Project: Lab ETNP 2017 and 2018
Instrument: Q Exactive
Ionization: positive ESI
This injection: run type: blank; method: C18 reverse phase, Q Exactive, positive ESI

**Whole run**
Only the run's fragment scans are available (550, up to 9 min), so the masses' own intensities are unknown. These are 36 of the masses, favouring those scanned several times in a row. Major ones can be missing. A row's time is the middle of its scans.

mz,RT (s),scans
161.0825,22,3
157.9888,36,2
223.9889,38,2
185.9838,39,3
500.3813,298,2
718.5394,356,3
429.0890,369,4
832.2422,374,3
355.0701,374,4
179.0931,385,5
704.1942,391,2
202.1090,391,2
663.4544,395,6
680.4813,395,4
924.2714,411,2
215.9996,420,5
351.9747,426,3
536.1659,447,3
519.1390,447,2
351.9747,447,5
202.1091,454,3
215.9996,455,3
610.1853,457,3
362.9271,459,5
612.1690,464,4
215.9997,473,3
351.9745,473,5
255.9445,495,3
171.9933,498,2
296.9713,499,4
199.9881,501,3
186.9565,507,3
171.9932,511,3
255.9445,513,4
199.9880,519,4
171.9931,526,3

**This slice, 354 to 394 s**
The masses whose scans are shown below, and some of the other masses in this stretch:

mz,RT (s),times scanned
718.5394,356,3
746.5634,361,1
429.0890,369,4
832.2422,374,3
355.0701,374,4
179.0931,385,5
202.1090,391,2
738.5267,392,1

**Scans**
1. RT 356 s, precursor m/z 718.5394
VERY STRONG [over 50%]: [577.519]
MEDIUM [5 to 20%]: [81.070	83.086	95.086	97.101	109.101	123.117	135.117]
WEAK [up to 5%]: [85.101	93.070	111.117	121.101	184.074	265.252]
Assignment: Fragments are those of a phosphatidylethanolamine. Mass fits PE 34:1, C39H76NO8P, as [M+H]+.
Peak assignments: 81.070 C6H9+; 83.086 C6H11+; 85.101 C6H13+; 95.086 C7H11+; 97.101 C7H13+; 109.101 C8H13+; 111.117 C8H15+; 121.101 C9H13+; 123.117 C9H15+; 135.117 C10H15+; 577.519 C37H69O4+

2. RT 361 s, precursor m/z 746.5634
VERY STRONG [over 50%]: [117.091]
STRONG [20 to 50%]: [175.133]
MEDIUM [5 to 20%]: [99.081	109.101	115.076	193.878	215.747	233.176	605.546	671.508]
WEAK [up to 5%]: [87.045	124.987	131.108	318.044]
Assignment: Likely formula C37H76O13 ([M+NH4]+, ion C37H80NO13+). (p = 0.94). Likely class: Organooxygen compounds.
Peak assignments: 87.045 C4H7O2+; 99.081 C6H11O+; 109.101 C8H13+; 115.076 C6H11O2+; 117.091 C6H13O2+; 131.108 C7H15O2+; 175.133 C9H19O3+; 233.176 C12H25O4+
Candidates for C37H76O13 [M+NH4]+, with the chance of each: COC(C)COC(C)COC(C)COC(C)COC(C)COC(C)COC(C)COC(C)COC(C)COC(C)COC(C)COC(C)CO 0.20; COCC(C)OCC(C)OCC(C)OCC(C)OCC(C)OCC(C)OCC(C)OCC(C)OCC(C)OCC(C)OCC(C)OCC(C)O (in silico) 0.06; COC(C)COC(C)COC(C)COC(C)COC(C)COC(C)COC(C)COC(C)COC(C)COC(C)COC(C)COOC(C)C 0.03; other 0.71

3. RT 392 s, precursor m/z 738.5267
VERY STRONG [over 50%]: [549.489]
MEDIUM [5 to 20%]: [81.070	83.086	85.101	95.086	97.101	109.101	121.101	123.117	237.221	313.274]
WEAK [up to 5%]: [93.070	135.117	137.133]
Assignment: [M+NH4]+ of PG 32:1, C38H73O10P (rule-based lipid annotation).
Peak assignments: 81.070 C6H9+; 83.086 C6H11+; 85.101 C6H13+; 93.070 C7H9+; 95.086 C7H11+; 97.101 C7H13+; 109.101 C8H13+; 121.101 C9H13+; 123.117 C9H15+; 135.117 C10H15+; 237.221 C16H29O+; 313.274 C19H37O3+; 549.489 C35H65O4+

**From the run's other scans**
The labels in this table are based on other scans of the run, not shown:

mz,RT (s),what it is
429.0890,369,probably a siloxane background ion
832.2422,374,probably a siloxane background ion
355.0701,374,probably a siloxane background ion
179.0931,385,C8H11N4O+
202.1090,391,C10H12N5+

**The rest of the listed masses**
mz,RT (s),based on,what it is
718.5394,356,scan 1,"PE 34:1, C39H76NO8P [M+H]+"
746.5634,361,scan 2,probably C37H76O13 [M+NH4]+
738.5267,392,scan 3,"PG 32:1 or its isomer BMP, C38H73O10P [M+NH4]+"